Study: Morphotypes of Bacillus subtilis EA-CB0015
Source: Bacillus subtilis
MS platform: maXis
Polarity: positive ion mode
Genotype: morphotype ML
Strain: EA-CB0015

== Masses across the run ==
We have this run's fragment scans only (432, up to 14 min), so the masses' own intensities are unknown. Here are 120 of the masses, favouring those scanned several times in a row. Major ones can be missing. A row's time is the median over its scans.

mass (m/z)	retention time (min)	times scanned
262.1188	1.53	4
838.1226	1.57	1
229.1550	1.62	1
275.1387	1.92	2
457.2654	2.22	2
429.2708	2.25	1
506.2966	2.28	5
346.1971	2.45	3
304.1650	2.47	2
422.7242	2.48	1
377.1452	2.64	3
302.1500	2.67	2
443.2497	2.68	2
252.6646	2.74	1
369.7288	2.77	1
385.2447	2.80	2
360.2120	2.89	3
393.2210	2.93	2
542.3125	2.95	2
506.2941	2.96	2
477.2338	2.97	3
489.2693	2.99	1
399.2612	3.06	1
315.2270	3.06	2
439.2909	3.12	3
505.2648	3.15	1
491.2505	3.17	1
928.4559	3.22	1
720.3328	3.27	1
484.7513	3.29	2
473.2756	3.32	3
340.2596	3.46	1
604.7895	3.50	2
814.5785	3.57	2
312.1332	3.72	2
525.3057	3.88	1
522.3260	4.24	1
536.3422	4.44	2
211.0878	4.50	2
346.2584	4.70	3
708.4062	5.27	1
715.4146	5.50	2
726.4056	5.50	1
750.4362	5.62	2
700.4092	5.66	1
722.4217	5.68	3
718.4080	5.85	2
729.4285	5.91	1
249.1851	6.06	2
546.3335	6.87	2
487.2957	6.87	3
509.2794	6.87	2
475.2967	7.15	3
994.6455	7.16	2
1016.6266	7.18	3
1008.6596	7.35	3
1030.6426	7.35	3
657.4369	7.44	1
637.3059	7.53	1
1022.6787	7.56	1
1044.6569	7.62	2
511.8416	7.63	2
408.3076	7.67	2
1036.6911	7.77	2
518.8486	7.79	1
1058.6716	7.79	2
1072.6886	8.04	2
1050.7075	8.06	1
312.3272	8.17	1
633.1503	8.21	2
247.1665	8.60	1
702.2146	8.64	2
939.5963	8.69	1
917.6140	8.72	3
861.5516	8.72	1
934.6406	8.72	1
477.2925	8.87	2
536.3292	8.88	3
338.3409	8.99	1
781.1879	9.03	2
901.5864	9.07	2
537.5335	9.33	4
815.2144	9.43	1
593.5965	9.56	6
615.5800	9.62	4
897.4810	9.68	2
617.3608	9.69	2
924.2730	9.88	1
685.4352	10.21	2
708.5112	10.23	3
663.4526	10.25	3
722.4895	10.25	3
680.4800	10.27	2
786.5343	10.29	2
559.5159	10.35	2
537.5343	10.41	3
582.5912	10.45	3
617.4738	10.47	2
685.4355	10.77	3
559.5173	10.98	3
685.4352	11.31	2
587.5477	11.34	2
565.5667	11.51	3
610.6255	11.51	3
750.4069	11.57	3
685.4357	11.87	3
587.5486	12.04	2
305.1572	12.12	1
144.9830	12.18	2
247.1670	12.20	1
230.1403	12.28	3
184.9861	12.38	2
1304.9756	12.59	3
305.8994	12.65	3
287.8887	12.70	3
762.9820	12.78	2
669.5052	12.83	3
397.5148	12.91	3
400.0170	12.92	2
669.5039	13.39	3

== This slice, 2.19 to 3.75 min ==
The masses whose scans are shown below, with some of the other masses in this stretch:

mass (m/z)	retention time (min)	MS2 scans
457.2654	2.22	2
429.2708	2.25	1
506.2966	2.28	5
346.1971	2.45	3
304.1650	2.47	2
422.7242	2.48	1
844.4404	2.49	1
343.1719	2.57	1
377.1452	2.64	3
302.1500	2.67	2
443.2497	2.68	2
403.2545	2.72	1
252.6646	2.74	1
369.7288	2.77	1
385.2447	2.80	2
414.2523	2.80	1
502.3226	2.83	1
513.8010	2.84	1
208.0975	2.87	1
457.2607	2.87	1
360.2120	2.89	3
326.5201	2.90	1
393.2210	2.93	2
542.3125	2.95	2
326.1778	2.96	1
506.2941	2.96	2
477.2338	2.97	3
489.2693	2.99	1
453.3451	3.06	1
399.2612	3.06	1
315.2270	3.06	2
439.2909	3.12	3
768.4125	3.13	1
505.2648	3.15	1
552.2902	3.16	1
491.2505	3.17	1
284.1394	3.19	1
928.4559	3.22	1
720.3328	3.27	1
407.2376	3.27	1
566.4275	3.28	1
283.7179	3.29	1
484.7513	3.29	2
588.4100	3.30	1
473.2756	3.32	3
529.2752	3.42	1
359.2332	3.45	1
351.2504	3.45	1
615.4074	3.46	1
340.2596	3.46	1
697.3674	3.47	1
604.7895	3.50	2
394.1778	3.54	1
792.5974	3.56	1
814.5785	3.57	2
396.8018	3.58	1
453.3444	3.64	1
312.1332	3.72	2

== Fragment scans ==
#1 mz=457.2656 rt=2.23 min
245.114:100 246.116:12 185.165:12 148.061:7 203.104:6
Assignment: Ion formula C21H37N4O7+; adduct and structure open.
Assigned peaks:
- 148.061 C5H10NO4+
- 185.165 C10H21N2O+
- 203.104 C8H15N2O4+
- 245.114 C10H17N2O5+

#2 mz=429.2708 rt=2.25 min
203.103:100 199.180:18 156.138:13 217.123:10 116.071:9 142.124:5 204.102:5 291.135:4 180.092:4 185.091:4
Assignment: Ion C20H37N4O6+, likely [M+H]+ of C20H36N4O6; structure open. Likely class: Polypeptides. A better scan would help confirm this.
Assigned peaks:
- 116.071 C5H10NO2+
- 142.124 C8H16NO+
- 156.138 C9H18NO+
- 185.091 C8H13N2O3+
- 199.180 C11H23N2O+
- 203.103 C8H15N2O4+
- 204.102 C12H14NO2+
- 217.123 C14H17O2+

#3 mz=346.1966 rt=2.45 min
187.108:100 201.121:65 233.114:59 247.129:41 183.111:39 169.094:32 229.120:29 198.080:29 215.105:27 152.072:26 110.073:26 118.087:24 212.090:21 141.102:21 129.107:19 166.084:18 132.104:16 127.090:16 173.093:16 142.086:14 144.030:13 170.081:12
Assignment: Ion formula probably C15H28N3O6+.
Ranked candidates for C15H27N3O6 [M+H]+:
- Leu-Asp-Val, CC(C)CC(N)C(=O)NC(CC(=O)O)C(=O)NC(C(=O)O)C(C)C: 0.20
- Val-Asp-Ile, CCC(C)C(NC(=O)C(CC(=O)O)NC(=O)C(N)C(C)C)C(=O)O: 0.06
- Val-Asp-Leu, CC(C)CC(NC(=O)C(CC(=O)O)NC(=O)C(N)C(C)C)C(=O)O: 0.05
- Ile-Asp-Val, CCC(C)C(N)C(=O)NC(CC(=O)O)C(=O)NC(C(=O)O)C(C)C: 0.04
- something else: 0.65
Assigned peaks:
- 118.087 C5H12NO2+
- 132.104 C6H14NO2+
- 141.102 C7H13N2O+
- 142.086 C7H12NO2+
- 144.030 C5H6NO4+
- 152.072 C8H10NO2+
- 170.081 C8H12NO3+
- 173.093 C7H13N2O3+
- 187.108 C8H15N2O3+
- 212.090 C5H14N3O6+
- 215.105 C9H15N2O4+
- 229.120 C10H17N2O4+
- 233.114 C9H17N2O5+
- 247.129 C10H19N2O5+

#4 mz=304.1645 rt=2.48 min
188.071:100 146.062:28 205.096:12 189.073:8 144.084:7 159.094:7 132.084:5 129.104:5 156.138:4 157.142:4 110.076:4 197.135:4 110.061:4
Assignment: Tentatively Val-trp, CC(C)C(N)C(=O)NC(Cc1c[nH]c2ccccc12)C(=O)O or a related isomer (C16H21N3O3, [M+H]+). Likely class: Carboxylic acids and derivatives.
Assigned peaks:
- 110.061 C6H8NO+
- 129.104 C6H13N2O+
- 146.062 C9H8NO+
- 156.138 C9H18NO+
- 188.071 C11H10NO2+
- 205.096 C11H13N2O2+

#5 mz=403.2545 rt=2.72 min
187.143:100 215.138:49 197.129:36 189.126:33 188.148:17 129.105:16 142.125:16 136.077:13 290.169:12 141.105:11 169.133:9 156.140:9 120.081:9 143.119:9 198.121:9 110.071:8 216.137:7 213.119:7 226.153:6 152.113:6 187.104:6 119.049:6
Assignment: Ion formula probably C18H35N4O6+.
Assigned peaks:
- 110.071 C5H8N3+
- 119.049 C8H7O+
- 120.081 C8H10N+
- 136.077 C8H10NO+
- 143.119 C7H15N2O+
- 156.140 C9H18NO+
- 169.133 C9H17N2O+
- 187.143 C9H19N2O2+
- 197.129 C10H17N2O2+
- 213.119 C5H17N4O5+

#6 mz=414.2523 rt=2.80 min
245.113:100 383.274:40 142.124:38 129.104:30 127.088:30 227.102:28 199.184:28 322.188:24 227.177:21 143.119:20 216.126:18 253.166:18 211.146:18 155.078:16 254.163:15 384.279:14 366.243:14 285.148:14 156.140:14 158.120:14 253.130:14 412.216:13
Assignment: Low-mass fragments fit 156.140 C9H18NO+, 127.088 C6H11N2O+. Formula: undetermined. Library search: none.

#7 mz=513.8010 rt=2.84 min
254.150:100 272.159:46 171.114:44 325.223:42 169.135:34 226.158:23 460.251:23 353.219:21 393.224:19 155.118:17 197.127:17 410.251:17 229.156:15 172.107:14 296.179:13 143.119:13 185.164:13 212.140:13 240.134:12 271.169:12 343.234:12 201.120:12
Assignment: Low-mass fragments fit 169.135 C9H17N2O+. Formula: undetermined. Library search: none.

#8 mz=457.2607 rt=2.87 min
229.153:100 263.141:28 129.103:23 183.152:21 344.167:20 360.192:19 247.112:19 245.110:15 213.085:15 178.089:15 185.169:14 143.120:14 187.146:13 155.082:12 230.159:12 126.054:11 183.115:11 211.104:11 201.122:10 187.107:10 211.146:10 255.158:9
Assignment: Ion formula probably C21H37N4O7+. This spectrum alone may not be enough to confirm it.
Assigned peaks:
- 129.103 C6H13N2O+
- 155.082 C7H11N2O2+
- 187.107 C8H15N2O3+
- 201.122 C9H17N2O3+
- 211.104 C5H15N4O5+
- 211.146 C11H19N2O2+
- 229.153 C11H21N2O3+
- 245.110 C5H17N4O7+
- 247.112 C18H15O+
- 263.141 C14H19N2O3+
- 360.192 C19H26N3O4+

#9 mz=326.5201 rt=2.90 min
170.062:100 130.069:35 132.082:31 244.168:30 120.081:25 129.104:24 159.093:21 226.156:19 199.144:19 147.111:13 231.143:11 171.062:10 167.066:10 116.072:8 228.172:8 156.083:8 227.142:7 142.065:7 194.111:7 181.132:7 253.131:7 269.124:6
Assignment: Low-mass fragments fit 116.072 C5H10NO2+. Formula: undetermined. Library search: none.

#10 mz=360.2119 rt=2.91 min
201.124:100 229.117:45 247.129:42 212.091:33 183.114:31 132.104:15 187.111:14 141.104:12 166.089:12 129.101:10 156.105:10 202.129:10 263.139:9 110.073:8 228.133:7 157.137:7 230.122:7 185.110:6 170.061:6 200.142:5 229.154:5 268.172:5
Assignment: Ion C16H30N3O6+, likely [M+H]+ of C16H29N3O6; structure open.
Assigned peaks:
- 129.101 C6H13N2O+
- 141.104 C7H13N2O+
- 170.061 C11H8NO+
- 183.114 C9H15N2O2+
- 201.124 C9H17N2O3+
- 212.091 C10H14NO4+
- 228.133 C10H18N3O3+
- 229.117 C10H17N2O4+
- 229.154 C11H21N2O3+
- 247.129 C10H19N2O5+
- 263.139 C14H19N2O3+

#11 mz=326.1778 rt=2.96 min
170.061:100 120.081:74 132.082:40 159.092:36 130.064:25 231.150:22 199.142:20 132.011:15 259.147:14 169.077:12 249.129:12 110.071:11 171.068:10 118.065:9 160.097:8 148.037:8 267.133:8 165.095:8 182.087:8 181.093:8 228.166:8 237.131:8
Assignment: Low-mass fragments fit 132.082 C9H10N+, 120.081 C8H10N+, 118.065 C8H8N+. Commonly read as 120.081 (phenylalanine immonium), though other structures fit. Formula: undetermined. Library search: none.

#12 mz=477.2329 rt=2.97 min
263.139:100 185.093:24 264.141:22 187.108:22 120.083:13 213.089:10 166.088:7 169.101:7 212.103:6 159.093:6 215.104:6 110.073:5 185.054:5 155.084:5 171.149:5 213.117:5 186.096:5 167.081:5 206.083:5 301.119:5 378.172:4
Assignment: Ion C23H33N4O7+, likely [M+H]+ of C23H32N4O7; structure open. Likely class: Carboxylic acids and derivatives.
Ranked candidates for C23H32N4O7 [M+H]+:
- CC(C)C(N)C(=O)NC(CC(=O)O)C(=O)N1CCCC1C(=O)NC(Cc1ccccc1)C(=O)O (in silico): 0.09
- CC(C)C(NC(=O)C(N)CC(=O)O)C(=O)N1CCCC1C(=O)NC(Cc1ccccc1)C(=O)O (in silico): 0.05
- something else: 0.86
Assigned peaks:
- 159.093 C10H11N2+
- 166.088 C9H12NO2+
- 167.081 C8H11N2O2+
- 169.101 C13H13+
- 171.149 C9H19N2O+
- 185.093 C8H13N2O3+
- 187.108 C8H15N2O3+
- 206.083 C11H12NO3+
- 212.103 C9H14N3O3+
- 215.104 C9H15N2O4+
- 263.139 C14H19N2O3+
- 301.119 C16H17N2O4+

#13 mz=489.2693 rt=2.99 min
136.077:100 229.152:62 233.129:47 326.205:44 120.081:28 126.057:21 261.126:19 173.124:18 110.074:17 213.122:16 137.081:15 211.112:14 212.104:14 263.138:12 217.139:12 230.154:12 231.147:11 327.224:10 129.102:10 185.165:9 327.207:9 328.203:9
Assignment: Ion C25H37N4O6+, likely [M+H]+ of C25H36N4O6; structure open. A better scan would help confirm this.
Assigned peaks:
- 120.081 C8H10N+
- 129.102 C6H13N2O+
- 136.077 C8H10NO+
- 185.165 C10H21N2O+
- 211.112 C15H15O+
- 212.104 C9H14N3O3+
- 213.122 C10H17N2O3+
- 233.129 C13H17N2O2+
- 328.203 C19H26N3O2+

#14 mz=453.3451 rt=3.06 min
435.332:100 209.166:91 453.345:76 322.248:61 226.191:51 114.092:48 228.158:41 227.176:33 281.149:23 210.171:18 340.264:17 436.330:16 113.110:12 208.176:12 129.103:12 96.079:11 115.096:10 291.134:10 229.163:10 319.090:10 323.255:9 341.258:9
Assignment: Ion formula C24H45N4O4+; adduct and structure open. Likely class: Lactams.
Assigned peaks:
- 114.092 C6H12NO+
- 129.103 C6H13N2O+
- 209.166 C12H21N2O+
- 226.191 C12H24N3O+
- 227.176 C12H23N2O2+
- 281.149 C14H21N2O4+
- 322.248 C18H32N3O2+
- 340.264 C23H34NO+
- 435.332 C24H43N4O3+
- 453.345 precursor

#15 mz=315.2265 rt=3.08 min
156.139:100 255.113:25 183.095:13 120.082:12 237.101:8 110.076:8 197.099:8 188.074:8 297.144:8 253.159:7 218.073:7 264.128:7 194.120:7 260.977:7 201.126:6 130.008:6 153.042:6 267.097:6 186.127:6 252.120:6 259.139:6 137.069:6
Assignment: Ion formula probably C16H31N2O4+. A better scan would help confirm this.
Assigned peaks:
- 120.082 C8H10N+
- 156.139 C9H18NO+
- 186.127 C13H16N+
- 201.126 C9H17N2O3+

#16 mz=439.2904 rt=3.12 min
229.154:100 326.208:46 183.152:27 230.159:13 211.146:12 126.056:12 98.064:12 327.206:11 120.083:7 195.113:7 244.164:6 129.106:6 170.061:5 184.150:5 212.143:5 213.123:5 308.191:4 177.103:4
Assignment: Ion C22H39N4O5+, likely [M+H]+ of C22H38N4O5; structure open. Likely class: Polypeptides.
Ranked candidates for C22H38N4O5 [M+H]+:
- CC(C)CC(N)C(=O)N1CCCC1C(=O)N1CCCC1C(=O)NC(CC(C)C)C(=O)O: 0.13
- CCC(C)C(N)C(=O)N1CCCC1C(=O)N1CCCC1C(=O)NC(CC(C)C)C(=O)O (in silico): 0.06
- CCC(C)C(N)C(=O)N1CCCC1C(=O)N1CCCC1C(=O)NC(C(=O)O)C(C)CC (in silico): 0.05
- CCC(C)C(NC(=O)C1CCCN1C(=O)C1CCCN1C(=O)C(N)CC(C)C)C(=O)O (in silico): 0.04
- something else: 0.72
Assigned peaks:
- 126.056 C6H8NO2+
- 170.061 C11H8NO+
- 177.103 C10H13N2O+
- 195.113 C10H15N2O2+
- 211.146 C11H19N2O2+
- 212.143 C15H18N+
- 213.123 C10H17N2O3+
- 229.154 C11H21N2O3+
- 244.164 C11H22N3O3+
- 326.208 C16H28N3O4+

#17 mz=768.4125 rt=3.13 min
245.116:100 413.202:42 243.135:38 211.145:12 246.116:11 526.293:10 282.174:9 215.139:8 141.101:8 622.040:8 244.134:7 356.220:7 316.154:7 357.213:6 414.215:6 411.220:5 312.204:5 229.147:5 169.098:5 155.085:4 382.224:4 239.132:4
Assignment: Ion formula probably C35H58N7O12+.
Assigned peaks:
- 155.085 C12H11+
- 169.098 C8H13N2O2+
- 211.145 C11H19N2O2+
- 215.139 C10H19N2O3+
- 244.134 C15H18NO2+

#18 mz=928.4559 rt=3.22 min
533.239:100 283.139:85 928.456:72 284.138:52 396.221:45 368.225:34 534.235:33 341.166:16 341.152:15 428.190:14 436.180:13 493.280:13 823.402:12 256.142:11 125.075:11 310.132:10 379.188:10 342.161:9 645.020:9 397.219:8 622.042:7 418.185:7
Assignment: Ion formula probably C42H62N11O13+.

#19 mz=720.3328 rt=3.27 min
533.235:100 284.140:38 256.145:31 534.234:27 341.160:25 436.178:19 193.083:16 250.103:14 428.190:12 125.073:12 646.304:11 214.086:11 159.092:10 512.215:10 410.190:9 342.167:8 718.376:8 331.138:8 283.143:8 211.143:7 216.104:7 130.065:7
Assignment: Low-mass fragments fit 130.065 C9H8N+, 125.073 C6H9N2O+. Formula: undetermined. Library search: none.

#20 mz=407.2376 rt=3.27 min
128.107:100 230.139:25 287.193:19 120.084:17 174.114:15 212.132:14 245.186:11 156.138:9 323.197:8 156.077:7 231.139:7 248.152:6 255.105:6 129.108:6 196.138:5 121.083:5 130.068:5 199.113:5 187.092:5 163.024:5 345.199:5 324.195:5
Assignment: Ion C18H35N2O8+, likely [M+H]+ of C18H34N2O8; structure open. A better scan would help confirm this.
Assigned peaks:
- 128.107 C7H14NO+
- 156.138 C9H18NO+
- 163.024 C5H7O6+
- 174.114 C8H16NO3+
- 199.113 C14H15O+
- 230.139 C11H20NO4+
- 231.139 C15H19O2+
- 245.186 C12H25N2O3+
- 248.152 C11H22NO5+
- 323.197 C17H27N2O4+

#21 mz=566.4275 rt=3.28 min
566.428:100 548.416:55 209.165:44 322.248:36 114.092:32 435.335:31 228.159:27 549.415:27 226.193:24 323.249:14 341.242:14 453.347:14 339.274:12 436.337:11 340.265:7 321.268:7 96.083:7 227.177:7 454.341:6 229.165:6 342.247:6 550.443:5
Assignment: [M+H]+ of C30H55N5O5; best candidate, uncertain: O=C1CCCCCNC(=O)CCCCCNC(=O)CCCCCNC(=O)CCCCCNC(=O)CCCCCN1.
Ranked candidates for C30H55N5O5 [M+H]+:
- O=C1CCCCCNC(=O)CCCCCNC(=O)CCCCCNC(=O)CCCCCNC(=O)CCCCCN1: 0.55
- something else: 0.45
Assigned peaks:
- 114.092 C6H12NO+
- 209.165 C12H21N2O+
- 226.193 C12H24N3O+
- 227.177 C12H23N2O2+
- 321.268 C18H33N4O+
- 339.274 C18H35N4O2+
- 341.242 C18H33N2O4+
- 548.416 C30H54N5O4+
- 566.428 precursor

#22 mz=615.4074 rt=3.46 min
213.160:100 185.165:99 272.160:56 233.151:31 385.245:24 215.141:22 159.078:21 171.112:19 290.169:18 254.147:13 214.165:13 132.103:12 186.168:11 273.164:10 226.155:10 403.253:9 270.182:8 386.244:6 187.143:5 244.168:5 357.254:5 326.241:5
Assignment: Ion C29H55N6O8+, likely [M+H]+ of C29H54N6O8; structure open. Likely class: Carboxylic acids and derivatives.
Assigned peaks:
- 132.103 C6H14NO2+
- 159.078 C6H11N2O3+
- 171.112 C8H15N2O2+
- 185.165 C10H21N2O+
- 213.160 C11H21N2O2+
- 215.141 C10H19N2O3+
- 226.155 C11H20N3O2+
- 254.147 C7H20N5O5+
- 270.182 C13H24N3O3+
- 272.160 C12H22N3O4+
- 326.241 C12H32N5O5+
- 357.254 C17H33N4O4+
- 386.244 C17H32N5O5+

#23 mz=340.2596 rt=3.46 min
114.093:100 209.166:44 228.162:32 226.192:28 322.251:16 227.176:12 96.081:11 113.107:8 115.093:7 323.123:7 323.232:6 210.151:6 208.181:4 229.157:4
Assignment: [M+H]+ of C18H33N3O3; best candidate, uncertain: O=C1CCCCCNC(=O)CCCCCNC(=O)CCCCCN1.
Ranked candidates:
- O=C1CCCCCNC(=O)CCCCCNC(=O)CCCCCN1 as [M+H]+: 0.67
- 6-[6-(6-aminohexanoylamino)hexanoylamino]hexanoic acid, NCCCCCC(=O)NCCCCCC(=O)NCCCCCC(=O)O as [M+H-H2O]+: 0.05
- something else: 0.28
Assigned peaks:
- 96.081 C6H10N+
- 113.107 C6H13N2+
- 114.093 C6H12NO+
- 208.181 C12H22N3+
- 209.166 C12H21N2O+
- 210.151 C12H20NO2+
- 226.192 C12H24N3O+
- 227.176 C12H23N2O2+
- 228.162 C12H22NO3+
- 229.157 C11H21N2O3+
- 322.251 C18H32N3O2+
- 323.232 C18H31N2O3+

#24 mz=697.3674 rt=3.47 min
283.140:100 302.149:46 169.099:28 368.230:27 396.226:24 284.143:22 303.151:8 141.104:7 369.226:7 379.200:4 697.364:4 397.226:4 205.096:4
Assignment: Ion C34H49N8O8+, likely [M+H]+ of C34H48N8O8; structure open. Likely class: Polypeptides.
Ranked candidates for C34H48N8O8 [M+H]+:
- CCC(C)C(NC(=O)C(CC(N)=O)NC(=O)C(C)NC(=O)C1CCCN1)C(=O)N1CCCC1C(=O)NC(Cc1c[nH]c2ccccc12)C(=O)O (in silico): 0.17
- something else: 0.83
Assigned peaks:
- 141.104 C7H13N2O+
- 169.099 C8H13N2O2+
- 697.364 precursor

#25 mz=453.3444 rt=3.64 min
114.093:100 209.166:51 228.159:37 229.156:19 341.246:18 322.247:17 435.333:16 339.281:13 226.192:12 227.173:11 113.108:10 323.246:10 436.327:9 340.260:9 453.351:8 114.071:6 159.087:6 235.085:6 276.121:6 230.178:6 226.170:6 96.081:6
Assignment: Ion formula C24H45N4O4+; adduct and structure open. Likely class: Lactams. A better scan would help confirm this.
Assigned peaks:
- 96.081 C6H10N+
- 113.108 C6H13N2+
- 114.093 C6H12NO+
- 159.087 C5H11N4O2+
- 209.166 C12H21N2O+
- 226.192 C12H24N3O+
- 228.159 C12H22NO3+
- 229.156 C11H21N2O3+
- 323.246 C17H31N4O2+
- 339.281 C23H35N2+
- 340.260 C18H34N3O3+
- 435.333 C24H43N4O3+

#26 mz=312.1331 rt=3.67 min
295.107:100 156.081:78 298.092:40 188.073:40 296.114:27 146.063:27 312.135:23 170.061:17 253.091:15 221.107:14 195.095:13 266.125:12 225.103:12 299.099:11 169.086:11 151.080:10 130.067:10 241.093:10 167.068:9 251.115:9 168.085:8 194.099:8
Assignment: Ion formula probably C17H18N3O3+.
Assigned peaks:
- 156.081 C11H10N+
- 169.086 C9H13O3+
- 170.061 C11H8NO+
- 221.107 C15H13N2+
- 225.103 C14H13N2O+
- 295.107 C17H15N2O3+
- 312.135 precursor

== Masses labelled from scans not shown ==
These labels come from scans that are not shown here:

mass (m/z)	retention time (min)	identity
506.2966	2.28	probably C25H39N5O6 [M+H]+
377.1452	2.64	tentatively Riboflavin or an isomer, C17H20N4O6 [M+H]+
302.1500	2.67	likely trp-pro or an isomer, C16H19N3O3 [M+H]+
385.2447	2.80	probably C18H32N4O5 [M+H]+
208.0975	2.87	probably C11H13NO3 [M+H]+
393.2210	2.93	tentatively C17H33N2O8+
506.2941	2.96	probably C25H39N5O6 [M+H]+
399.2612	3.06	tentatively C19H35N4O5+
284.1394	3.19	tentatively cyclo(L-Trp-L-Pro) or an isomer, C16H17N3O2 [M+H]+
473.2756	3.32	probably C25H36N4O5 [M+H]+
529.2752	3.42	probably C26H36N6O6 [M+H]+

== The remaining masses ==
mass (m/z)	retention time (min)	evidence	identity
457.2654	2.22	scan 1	C21H37N4O7+
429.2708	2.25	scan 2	probably C20H36N4O6 [M+H]+
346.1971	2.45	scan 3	tentatively C15H28N3O6+
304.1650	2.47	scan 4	tentatively Val-trp or an isomer, C16H21N3O3 [M+H]+
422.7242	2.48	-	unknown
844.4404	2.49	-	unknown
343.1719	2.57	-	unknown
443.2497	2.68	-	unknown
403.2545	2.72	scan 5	tentatively C18H35N4O6+
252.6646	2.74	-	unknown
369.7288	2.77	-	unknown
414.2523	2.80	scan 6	unknown
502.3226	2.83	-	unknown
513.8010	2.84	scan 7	unknown
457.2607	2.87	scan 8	tentatively C21H37N4O7+
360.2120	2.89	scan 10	probably C16H29N3O6 [M+H]+
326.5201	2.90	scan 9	unknown
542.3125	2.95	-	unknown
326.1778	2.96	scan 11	unknown
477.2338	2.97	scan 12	probably C23H32N4O7 [M+H]+
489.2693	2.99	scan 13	probably C25H36N4O6 [M+H]+
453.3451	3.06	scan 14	C24H45N4O4+
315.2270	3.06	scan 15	tentatively C16H31N2O4+
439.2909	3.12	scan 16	probably C22H38N4O5 [M+H]+
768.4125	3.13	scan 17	tentatively C35H58N7O12+
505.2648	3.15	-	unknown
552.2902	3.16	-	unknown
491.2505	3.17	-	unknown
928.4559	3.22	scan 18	tentatively C42H62N11O13+
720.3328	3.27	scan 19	unknown
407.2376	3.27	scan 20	probably C18H34N2O8 [M+H]+
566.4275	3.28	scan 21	tentatively O=C1CCCCCNC(=O)CCCCCNC(=O)CCCCCNC(=O)CCCCCNC(=O)CCCCCN1, C30H55N5O5 [M+H]+, usually a lab contaminant
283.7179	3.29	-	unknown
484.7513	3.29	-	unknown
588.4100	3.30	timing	probably [M+Na]+ of the molecule that gives 566.4275 (C30H55N5O5), usually a lab contaminant
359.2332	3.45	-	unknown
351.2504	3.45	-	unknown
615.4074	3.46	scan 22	probably C29H54N6O8 [M+H]+
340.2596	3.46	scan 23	tentatively O=C1CCCCCNC(=O)CCCCCNC(=O)CCCCCN1, C18H33N3O3 [M+H]+, usually a lab contaminant
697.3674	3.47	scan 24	probably C34H48N8O8 [M+H]+
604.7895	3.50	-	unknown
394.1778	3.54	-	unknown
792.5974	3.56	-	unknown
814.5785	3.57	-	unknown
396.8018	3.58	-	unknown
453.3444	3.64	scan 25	probably C24H45N4O4+
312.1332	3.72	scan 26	tentatively C17H18N3O3+

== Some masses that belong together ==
- At 3.28 min, 2 masses probably come from one molecule, tentatively O=C1CCCCCNC(=O)CCCCCNC(=O)CCCCCNC(=O)CCCCCNC(=O)CCCCCN1 (C30H55N5O5), usually a lab contaminant: 566.4275 [M+H]+ and 588.4100 [M+Na]+.